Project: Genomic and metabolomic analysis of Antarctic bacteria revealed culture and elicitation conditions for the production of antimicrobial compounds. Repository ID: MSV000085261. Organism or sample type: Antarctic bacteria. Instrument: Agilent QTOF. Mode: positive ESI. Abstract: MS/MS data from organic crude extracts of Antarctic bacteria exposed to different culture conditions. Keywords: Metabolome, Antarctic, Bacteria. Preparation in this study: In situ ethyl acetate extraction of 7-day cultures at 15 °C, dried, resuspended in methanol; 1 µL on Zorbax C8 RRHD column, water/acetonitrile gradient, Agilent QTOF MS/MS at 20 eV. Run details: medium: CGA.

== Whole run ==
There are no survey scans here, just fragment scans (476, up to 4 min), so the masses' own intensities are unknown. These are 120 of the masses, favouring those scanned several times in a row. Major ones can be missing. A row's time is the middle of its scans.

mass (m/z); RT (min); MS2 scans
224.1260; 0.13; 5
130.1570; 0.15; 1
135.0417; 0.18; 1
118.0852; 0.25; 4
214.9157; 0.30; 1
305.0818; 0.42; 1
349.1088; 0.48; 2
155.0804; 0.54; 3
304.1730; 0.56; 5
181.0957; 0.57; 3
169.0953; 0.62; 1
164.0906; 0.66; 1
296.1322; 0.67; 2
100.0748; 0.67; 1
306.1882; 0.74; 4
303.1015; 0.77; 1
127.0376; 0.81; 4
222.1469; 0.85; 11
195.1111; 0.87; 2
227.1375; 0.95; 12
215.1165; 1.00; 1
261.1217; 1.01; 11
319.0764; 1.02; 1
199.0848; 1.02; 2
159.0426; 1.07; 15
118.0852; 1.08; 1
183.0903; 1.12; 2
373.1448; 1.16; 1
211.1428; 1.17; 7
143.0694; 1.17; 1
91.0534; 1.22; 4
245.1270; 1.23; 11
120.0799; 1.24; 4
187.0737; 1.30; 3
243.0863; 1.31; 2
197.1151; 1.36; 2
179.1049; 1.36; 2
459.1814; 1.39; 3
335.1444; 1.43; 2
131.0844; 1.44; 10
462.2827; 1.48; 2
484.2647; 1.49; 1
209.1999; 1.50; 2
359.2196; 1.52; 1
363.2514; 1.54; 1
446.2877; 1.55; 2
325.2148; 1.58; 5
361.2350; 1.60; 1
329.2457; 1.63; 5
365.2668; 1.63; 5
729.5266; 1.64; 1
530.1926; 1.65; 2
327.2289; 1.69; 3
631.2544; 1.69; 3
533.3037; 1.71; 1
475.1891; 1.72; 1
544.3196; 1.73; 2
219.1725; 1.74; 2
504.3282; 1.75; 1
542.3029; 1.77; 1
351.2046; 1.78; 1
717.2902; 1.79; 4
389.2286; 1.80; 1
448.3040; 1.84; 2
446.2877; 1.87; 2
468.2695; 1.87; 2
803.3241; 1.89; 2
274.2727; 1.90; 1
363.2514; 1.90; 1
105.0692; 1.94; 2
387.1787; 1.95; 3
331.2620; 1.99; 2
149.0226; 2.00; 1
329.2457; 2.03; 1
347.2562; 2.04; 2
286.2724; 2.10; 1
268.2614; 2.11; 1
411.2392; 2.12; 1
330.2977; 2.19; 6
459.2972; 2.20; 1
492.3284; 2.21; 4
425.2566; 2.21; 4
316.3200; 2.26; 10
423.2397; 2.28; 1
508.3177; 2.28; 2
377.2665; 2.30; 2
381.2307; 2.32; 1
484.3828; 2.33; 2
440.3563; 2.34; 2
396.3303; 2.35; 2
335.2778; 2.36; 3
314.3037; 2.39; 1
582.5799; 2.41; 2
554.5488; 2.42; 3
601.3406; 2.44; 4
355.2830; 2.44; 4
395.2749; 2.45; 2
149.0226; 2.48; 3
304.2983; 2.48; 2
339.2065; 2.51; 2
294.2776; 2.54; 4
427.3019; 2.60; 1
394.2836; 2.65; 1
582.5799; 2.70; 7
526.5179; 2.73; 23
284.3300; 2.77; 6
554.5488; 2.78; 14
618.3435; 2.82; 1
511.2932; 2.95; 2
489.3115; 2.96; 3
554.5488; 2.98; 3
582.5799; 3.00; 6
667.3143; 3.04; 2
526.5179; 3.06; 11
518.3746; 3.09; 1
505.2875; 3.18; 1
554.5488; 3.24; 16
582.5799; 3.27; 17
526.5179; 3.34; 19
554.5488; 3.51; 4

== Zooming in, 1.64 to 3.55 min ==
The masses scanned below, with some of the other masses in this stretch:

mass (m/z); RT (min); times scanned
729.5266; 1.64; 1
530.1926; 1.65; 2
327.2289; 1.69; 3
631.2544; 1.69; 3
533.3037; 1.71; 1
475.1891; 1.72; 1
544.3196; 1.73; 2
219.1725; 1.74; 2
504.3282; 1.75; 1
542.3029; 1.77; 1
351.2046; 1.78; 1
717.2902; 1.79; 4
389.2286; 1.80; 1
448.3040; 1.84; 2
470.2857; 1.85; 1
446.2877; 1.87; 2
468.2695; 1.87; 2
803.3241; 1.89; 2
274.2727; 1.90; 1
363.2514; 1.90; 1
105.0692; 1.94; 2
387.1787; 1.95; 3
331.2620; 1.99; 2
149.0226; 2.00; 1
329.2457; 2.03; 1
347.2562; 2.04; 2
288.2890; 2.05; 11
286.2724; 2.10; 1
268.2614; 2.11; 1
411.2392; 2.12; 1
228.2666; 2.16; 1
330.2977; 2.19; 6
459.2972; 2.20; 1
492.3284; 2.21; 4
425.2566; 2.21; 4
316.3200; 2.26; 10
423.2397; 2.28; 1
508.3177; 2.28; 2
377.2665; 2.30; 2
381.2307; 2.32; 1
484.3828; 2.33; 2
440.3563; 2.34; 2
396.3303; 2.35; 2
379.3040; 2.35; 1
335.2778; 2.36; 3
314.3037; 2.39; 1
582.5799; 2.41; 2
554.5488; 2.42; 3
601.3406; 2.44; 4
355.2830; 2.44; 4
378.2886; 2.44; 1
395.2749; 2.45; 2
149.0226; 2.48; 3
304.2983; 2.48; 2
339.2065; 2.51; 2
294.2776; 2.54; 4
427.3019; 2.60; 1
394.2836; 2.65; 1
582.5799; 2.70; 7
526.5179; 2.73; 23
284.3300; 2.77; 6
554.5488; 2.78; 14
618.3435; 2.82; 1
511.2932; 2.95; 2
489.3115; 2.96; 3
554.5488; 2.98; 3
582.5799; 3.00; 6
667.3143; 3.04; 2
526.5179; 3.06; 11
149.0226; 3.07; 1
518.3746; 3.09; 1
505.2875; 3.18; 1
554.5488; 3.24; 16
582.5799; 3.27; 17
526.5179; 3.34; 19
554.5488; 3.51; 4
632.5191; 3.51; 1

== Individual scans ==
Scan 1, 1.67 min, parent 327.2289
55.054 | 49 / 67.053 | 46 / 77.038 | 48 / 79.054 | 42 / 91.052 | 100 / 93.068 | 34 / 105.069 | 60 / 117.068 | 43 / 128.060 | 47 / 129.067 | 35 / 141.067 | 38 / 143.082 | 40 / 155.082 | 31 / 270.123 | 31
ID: Likely formula C22H30O2 ([M+H]+, ion C22H31O2+). This scan alone may not settle the call. Estimated probability 0.79.

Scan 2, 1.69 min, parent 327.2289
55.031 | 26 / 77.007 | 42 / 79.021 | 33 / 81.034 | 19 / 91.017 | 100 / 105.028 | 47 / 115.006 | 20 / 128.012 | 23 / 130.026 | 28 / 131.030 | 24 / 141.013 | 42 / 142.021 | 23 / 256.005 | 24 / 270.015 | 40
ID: Best ion formula, uncertain: C22H31O2+. This scan alone may not settle the call. Some main peaks are unassigned, so the spectrum may be mixed.

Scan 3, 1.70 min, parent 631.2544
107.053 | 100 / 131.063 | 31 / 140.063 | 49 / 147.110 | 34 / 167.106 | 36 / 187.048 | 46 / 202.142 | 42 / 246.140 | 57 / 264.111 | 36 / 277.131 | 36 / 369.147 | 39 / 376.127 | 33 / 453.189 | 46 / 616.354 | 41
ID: Formula: undetermined. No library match.

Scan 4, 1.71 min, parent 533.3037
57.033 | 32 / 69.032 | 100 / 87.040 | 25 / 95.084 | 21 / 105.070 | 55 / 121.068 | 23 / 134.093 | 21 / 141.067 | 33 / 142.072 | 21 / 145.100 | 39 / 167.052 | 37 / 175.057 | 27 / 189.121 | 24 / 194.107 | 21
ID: Fragments with one fitting formula: 105.070 C8H9+, 57.033 C3H5O+. Formula: undetermined. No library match.

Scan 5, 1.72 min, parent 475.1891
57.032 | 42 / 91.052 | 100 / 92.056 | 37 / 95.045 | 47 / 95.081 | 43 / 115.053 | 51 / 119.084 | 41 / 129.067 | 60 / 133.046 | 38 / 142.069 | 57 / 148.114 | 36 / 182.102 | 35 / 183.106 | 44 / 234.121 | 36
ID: Fragments with one fitting formula: 57.032 C3H5O+. Formula: undetermined. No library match.

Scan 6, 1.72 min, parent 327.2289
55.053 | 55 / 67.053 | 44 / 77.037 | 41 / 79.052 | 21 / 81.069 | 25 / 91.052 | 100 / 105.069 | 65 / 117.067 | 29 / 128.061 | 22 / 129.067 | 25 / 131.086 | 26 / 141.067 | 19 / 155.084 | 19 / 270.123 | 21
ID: Fragments: 105.069 C8H9+, 91.052 C7H7+, 55.053 C4H7+. Likely formula C22H30O2 ([M+H]+, ion C22H31O2+). Estimated probability 0.81.

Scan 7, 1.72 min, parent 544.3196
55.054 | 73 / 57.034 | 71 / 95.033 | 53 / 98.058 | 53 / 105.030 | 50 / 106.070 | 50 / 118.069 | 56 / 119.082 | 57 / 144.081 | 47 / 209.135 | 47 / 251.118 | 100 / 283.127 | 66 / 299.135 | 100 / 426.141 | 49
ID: Fragments with one fitting formula: 144.081 C10H10N+, 57.034 C3H5O+, 55.054 C4H7+. Formula: undetermined. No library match.

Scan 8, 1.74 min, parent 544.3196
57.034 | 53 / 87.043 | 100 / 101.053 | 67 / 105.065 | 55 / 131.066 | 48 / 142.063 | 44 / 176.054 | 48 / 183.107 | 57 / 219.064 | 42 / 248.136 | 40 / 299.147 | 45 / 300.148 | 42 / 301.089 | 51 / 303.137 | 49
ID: Fragments with one fitting formula: 87.043 C4H7O2+, 57.034 C3H5O+. Formula: undetermined. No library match.

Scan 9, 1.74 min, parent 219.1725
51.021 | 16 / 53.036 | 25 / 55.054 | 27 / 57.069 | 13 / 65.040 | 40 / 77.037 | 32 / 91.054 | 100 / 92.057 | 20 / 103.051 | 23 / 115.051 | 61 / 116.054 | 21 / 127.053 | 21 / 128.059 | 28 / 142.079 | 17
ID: Composition C15H23O+; not identified further. This scan alone may not settle the call. Some main peaks are unassigned, so the spectrum may be mixed.

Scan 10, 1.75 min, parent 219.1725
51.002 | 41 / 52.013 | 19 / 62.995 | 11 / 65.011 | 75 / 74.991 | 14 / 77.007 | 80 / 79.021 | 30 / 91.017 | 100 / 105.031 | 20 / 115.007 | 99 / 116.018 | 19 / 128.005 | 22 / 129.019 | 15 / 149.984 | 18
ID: Composition C15H23O+; not identified further. This scan alone may not settle the call. Some main peaks are unassigned, so the spectrum may be mixed.

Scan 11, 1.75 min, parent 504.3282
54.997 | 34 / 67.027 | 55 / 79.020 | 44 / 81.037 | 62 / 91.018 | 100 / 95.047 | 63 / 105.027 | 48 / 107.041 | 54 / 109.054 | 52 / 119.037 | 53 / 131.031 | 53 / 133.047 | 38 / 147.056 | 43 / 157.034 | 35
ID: Best ion formula, uncertain: C29H46NO6+. This scan alone may not settle the call. Some main peaks are unassigned, so the spectrum may be mixed.

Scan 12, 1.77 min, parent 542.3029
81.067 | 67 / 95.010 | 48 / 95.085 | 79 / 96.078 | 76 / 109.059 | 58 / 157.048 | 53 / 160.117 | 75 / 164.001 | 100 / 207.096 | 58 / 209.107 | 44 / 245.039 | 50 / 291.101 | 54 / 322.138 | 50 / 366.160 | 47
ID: Best ion formula, uncertain: C29H45NNaO7+. Another ion of the same compound would help confirm this. Estimated probability 0.75.

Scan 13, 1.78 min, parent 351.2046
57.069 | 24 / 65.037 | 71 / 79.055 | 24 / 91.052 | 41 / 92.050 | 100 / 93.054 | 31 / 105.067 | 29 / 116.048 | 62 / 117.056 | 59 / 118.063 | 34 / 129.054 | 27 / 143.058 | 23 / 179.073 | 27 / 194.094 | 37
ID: Assigned product ions: 116.048 C8H6N+, 92.050 C6H6N+, 91.052 C7H7+, 65.037 C5H5+. Likely formula C22H26N2O2 ([M+H]+, ion C22H27N2O2+). Estimated probability 0.77.

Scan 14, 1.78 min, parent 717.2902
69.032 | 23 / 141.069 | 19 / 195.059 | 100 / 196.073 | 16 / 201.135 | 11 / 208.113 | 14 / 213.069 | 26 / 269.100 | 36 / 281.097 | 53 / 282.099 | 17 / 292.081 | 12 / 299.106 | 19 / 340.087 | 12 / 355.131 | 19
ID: Formula: undetermined. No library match.

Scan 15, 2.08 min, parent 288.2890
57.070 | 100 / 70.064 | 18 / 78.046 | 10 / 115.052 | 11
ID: Composition C17H38NO2+; not identified further. Estimated probability 0.95.
Structure candidates for C17H34O2 [M+NH4]+, most likely first: Nonyl octanoate, CCCCCCCCCOC(=O)CCCCCCC, p=32%; 7-methyloctyl 6-methylheptanoate, CC(C)CCCCCCOC(=O)CCCCC(C)C, p=5%; not listed, p=63%

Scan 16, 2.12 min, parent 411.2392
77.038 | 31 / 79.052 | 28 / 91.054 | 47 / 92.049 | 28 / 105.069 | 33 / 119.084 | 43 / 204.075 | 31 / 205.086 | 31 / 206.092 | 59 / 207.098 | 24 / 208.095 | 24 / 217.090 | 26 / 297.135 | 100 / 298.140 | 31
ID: Fragments with one fitting formula: 91.054 C7H7+. Formula: undetermined. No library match.

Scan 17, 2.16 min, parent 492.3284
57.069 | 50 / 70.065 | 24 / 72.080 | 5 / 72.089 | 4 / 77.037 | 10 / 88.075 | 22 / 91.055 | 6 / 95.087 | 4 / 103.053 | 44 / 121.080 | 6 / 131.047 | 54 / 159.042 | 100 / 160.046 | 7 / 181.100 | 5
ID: Fragments with one fitting formula: 88.075 C4H10NO+, 70.065 C4H8N+, 57.069 C4H9+. Formula: undetermined. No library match.

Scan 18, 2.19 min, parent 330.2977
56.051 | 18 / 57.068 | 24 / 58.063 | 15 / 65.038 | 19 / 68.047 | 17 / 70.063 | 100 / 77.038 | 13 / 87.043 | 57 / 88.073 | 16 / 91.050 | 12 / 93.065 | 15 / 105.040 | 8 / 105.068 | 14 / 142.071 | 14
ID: Assigned ions: 87.043 C4H7O2+, 70.063 C4H8N+. Composition C19H40NO3+; not identified further. Estimated probability 0.92.

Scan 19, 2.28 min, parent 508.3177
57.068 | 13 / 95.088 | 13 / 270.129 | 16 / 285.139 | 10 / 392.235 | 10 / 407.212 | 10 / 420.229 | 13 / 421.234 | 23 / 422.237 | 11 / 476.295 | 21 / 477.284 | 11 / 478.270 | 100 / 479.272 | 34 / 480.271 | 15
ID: Losses from the precursor: CH4O to 476.295. Fragments with one fitting formula: 57.068 C4H9+. Formula: undetermined. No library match.

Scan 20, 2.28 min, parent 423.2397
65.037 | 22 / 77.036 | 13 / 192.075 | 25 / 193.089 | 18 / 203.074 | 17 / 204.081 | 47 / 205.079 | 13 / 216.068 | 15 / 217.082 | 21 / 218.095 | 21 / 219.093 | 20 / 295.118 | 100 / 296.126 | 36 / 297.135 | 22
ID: Formula: undetermined. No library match.

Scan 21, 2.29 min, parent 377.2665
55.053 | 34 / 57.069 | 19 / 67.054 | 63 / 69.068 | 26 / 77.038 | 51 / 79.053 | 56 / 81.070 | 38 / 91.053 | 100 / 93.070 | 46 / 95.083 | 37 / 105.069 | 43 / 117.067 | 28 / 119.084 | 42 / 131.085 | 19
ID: Assigned product ions: 105.069 C8H9+, 93.070 C7H9+, 91.053 C7H7+, 79.053 C6H7+, 77.038 C6H5+, 67.054 C5H7+. Likely formula C23H36O4 ([M+H]+, ion C23H37O4+). Estimated probability 0.82.

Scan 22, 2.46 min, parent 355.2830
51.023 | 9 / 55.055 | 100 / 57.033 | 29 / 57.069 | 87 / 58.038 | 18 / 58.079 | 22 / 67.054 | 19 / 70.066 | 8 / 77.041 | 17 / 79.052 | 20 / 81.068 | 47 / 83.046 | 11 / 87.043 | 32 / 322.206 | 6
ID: Assigned ions: 81.068 C6H9+, 57.069 C4H9+, 55.055 C4H7+. Composition C21H39O4+; not identified further. Estimated probability 1.00.

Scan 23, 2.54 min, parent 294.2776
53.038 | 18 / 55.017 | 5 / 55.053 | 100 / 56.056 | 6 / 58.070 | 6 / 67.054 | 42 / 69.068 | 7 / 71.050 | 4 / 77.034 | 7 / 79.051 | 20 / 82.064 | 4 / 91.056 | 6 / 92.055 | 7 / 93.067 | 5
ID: Fragment formulas: 69.068 C5H9+, 67.054 C5H7+, 55.053 C4H7+, 53.038 C4H5+. Composition C19H36NO+; not identified further. Estimated probability 1.00.

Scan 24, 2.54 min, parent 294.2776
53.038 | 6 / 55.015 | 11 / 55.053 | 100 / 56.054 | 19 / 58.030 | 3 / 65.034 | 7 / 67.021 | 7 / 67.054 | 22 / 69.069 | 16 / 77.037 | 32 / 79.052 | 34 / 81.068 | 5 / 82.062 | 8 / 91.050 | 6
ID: Fragment formulas: 81.068 C6H9+, 77.037 C6H5+, 69.069 C5H9+, 67.054 C5H7+, 55.053 C4H7+, 53.038 C4H5+. Composition C19H36NO+; not identified further. Estimated probability 1.00.

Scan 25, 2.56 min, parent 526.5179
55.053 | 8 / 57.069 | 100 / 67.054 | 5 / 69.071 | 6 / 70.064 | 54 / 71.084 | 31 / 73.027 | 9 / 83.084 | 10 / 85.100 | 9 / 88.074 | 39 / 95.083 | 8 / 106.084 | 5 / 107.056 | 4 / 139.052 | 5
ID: Composition C33H68NO3+; not identified further. Estimated probability 0.96.

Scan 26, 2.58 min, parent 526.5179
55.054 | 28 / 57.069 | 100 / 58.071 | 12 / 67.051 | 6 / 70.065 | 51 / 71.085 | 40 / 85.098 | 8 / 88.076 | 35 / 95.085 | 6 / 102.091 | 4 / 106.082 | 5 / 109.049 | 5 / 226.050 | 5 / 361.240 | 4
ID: Composition C33H68NO3+; not identified further. Estimated probability 0.96.

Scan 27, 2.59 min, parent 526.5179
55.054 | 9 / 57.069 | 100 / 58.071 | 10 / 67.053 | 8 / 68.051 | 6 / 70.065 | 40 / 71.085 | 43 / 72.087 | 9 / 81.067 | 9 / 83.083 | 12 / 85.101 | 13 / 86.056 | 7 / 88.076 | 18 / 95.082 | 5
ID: Composition C33H68NO3+; not identified further. Estimated probability 0.96.

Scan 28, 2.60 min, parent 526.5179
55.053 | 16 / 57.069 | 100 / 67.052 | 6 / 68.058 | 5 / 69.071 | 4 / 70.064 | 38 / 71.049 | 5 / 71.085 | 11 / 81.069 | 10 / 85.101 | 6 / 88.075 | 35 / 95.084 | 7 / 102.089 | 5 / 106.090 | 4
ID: Assigned ions: 95.084 C7H11+, 85.101 C6H13+, 81.069 C6H9+, 71.085 C5H11+, 57.069 C4H9+, 55.053 C4H7+. Composition C33H68NO3+; not identified further. Estimated probability 0.96.

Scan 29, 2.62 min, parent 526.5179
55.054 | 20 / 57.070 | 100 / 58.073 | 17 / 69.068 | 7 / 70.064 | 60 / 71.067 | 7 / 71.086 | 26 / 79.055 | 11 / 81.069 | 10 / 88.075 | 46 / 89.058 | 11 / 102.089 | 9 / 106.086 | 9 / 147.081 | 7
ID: Peaks explained: 71.086 C5H11+, 57.070 C4H9+, 55.054 C4H7+. Composition C33H68NO3+; not identified further. Estimated probability 0.96.

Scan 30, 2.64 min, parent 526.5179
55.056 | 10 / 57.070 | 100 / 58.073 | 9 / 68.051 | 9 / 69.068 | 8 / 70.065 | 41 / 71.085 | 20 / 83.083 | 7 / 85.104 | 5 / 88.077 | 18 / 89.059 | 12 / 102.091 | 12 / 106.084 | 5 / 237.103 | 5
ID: Composition C33H68NO3+; not identified further. Estimated probability 0.96.

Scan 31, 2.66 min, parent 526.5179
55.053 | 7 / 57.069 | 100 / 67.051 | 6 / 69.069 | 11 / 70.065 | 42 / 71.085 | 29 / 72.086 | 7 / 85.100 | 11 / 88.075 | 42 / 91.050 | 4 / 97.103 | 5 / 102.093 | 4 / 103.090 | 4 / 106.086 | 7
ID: Composition C33H68NO3+; not identified further. Estimated probability 0.96.

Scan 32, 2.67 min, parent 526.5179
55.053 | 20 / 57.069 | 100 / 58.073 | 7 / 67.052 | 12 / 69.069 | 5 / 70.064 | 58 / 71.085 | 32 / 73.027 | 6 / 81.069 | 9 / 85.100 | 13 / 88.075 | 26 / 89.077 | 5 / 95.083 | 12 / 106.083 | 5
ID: Composition C33H68NO3+; not identified further. Estimated probability 0.96.

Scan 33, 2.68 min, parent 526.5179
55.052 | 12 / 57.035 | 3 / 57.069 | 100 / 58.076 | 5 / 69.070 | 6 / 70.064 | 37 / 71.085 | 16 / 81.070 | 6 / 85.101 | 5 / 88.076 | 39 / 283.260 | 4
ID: Fragment formulas: 71.085 C5H11+, 57.069 C4H9+, 55.052 C4H7+. Composition C33H68NO3+; not identified further. Estimated probability 0.96.

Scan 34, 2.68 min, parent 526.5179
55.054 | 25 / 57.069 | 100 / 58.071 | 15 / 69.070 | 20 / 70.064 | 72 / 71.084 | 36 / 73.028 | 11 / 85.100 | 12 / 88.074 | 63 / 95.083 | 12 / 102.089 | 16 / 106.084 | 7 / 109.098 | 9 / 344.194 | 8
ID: Composition C33H68NO3+; not identified further. Estimated probability 0.96.

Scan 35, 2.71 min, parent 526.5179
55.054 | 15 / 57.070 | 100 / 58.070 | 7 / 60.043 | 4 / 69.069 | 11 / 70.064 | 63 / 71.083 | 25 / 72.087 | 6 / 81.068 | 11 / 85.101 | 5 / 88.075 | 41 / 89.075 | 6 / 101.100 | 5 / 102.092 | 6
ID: Peaks explained: 81.068 C6H9+, 69.069 C5H9+, 57.070 C4H9+, 55.054 C4H7+. Composition C33H68NO3+; not identified further. Estimated probability 0.96.

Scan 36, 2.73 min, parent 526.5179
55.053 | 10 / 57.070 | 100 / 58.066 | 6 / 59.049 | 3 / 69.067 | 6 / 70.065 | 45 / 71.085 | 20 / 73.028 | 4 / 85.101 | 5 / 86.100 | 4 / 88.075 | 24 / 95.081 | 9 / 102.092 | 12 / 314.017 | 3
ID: Composition C33H68NO3+; not identified further. Estimated probability 0.96.

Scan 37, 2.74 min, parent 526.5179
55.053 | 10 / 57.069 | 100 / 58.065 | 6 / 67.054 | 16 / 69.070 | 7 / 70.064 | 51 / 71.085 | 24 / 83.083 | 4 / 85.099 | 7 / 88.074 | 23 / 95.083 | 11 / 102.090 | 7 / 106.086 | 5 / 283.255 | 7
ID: Fragments: 85.099 C6H13+, 71.085 C5H11+, 69.070 C5H9+, 67.054 C5H7+, 57.069 C4H9+, 55.053 C4H7+. Composition C33H68NO3+; not identified further. Estimated probability 0.96.

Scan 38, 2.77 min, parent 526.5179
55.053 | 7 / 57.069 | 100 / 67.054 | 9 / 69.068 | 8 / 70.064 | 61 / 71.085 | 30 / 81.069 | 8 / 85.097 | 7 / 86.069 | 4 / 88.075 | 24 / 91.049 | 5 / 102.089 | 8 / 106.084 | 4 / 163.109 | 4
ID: Composition C33H68NO3+; not identified further. Estimated probability 0.96.

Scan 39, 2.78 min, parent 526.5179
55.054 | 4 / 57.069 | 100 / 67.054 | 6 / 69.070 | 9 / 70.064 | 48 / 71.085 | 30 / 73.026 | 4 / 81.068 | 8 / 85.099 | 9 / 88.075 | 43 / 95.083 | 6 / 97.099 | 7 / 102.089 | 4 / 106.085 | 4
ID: Composition C33H68NO3+; not identified further. Estimated probability 0.96.

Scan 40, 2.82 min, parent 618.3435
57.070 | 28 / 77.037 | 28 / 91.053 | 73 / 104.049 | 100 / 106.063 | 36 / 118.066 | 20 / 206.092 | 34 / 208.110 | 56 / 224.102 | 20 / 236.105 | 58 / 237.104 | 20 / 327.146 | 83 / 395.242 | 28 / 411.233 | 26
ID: Fragments with one fitting formula: 57.070 C4H9+. Formula: undetermined. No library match.

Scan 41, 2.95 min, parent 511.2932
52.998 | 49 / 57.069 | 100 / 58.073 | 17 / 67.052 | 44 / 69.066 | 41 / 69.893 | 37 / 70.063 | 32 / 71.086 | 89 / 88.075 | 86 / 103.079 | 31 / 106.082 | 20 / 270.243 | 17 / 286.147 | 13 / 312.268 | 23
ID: Fragments with one fitting formula: 88.075 C4H10NO+, 71.086 C5H11+, 57.069 C4H9+. Formula: undetermined. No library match.

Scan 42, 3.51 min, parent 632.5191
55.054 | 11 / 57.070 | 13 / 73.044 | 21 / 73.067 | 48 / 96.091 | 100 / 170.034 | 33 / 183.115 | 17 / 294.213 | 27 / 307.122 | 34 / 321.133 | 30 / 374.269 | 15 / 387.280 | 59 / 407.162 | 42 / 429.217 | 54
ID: Fragments with one fitting formula: 57.070 C4H9+, 55.054 C4H7+. Formula: undetermined. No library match.

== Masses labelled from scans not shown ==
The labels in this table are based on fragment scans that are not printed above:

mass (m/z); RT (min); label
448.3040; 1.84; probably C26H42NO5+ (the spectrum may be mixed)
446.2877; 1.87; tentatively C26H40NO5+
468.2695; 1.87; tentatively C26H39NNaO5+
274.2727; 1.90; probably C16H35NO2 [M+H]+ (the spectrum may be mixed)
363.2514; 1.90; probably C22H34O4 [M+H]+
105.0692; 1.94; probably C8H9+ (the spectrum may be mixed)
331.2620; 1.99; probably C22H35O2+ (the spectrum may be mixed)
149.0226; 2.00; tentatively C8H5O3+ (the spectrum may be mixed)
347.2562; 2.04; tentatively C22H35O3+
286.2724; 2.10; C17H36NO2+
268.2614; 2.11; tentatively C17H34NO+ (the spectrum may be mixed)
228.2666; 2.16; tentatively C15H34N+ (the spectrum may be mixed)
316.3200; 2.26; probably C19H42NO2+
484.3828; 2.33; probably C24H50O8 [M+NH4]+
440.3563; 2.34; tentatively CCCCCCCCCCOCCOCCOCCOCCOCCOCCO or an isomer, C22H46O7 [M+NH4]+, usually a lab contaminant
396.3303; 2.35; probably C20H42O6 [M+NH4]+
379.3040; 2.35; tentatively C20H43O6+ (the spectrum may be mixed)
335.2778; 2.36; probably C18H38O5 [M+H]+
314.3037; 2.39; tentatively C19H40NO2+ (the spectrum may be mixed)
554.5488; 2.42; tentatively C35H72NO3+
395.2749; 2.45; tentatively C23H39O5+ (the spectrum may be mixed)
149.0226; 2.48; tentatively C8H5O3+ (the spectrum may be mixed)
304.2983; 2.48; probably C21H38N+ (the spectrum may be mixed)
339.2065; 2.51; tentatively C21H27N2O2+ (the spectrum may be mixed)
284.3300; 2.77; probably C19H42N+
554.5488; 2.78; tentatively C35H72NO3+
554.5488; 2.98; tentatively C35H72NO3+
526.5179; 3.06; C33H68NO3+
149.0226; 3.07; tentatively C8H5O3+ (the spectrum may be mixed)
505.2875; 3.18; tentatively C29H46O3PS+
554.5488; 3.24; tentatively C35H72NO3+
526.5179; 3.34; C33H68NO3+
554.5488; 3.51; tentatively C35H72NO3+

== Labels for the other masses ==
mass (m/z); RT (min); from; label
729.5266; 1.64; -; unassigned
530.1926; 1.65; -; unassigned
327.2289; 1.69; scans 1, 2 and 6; probably C22H30O2 [M+H]+
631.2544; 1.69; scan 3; unassigned
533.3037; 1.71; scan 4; unassigned
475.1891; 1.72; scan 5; unassigned
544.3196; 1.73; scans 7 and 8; unassigned
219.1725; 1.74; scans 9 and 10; probably C15H23O+ (the spectrum may be mixed)
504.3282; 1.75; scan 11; tentatively C29H46NO6+ (the spectrum may be mixed)
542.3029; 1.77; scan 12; tentatively C29H45NNaO7+
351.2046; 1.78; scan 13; probably C22H26N2O2 [M+H]+
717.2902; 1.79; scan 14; unassigned
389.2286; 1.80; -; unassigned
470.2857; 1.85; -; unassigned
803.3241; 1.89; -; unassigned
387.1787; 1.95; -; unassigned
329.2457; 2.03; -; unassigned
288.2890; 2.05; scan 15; C17H38NO2+
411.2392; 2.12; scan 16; unassigned
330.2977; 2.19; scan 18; C19H40NO3+
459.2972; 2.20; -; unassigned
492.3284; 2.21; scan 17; unassigned
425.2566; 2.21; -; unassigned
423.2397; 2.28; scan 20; unassigned
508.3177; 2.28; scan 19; unassigned
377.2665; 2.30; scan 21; probably C23H36O4 [M+H]+
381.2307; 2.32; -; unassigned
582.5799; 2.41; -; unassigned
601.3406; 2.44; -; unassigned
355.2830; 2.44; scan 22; C21H39O4+
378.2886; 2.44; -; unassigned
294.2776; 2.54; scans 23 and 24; C19H36NO+
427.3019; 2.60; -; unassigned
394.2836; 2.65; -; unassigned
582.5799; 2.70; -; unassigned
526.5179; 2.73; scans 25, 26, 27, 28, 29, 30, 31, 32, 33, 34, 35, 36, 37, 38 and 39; C33H68NO3+
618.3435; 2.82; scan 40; unassigned
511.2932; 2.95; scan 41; unassigned
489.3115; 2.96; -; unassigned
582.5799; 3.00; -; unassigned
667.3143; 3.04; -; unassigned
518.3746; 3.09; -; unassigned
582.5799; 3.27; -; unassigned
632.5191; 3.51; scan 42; unassigned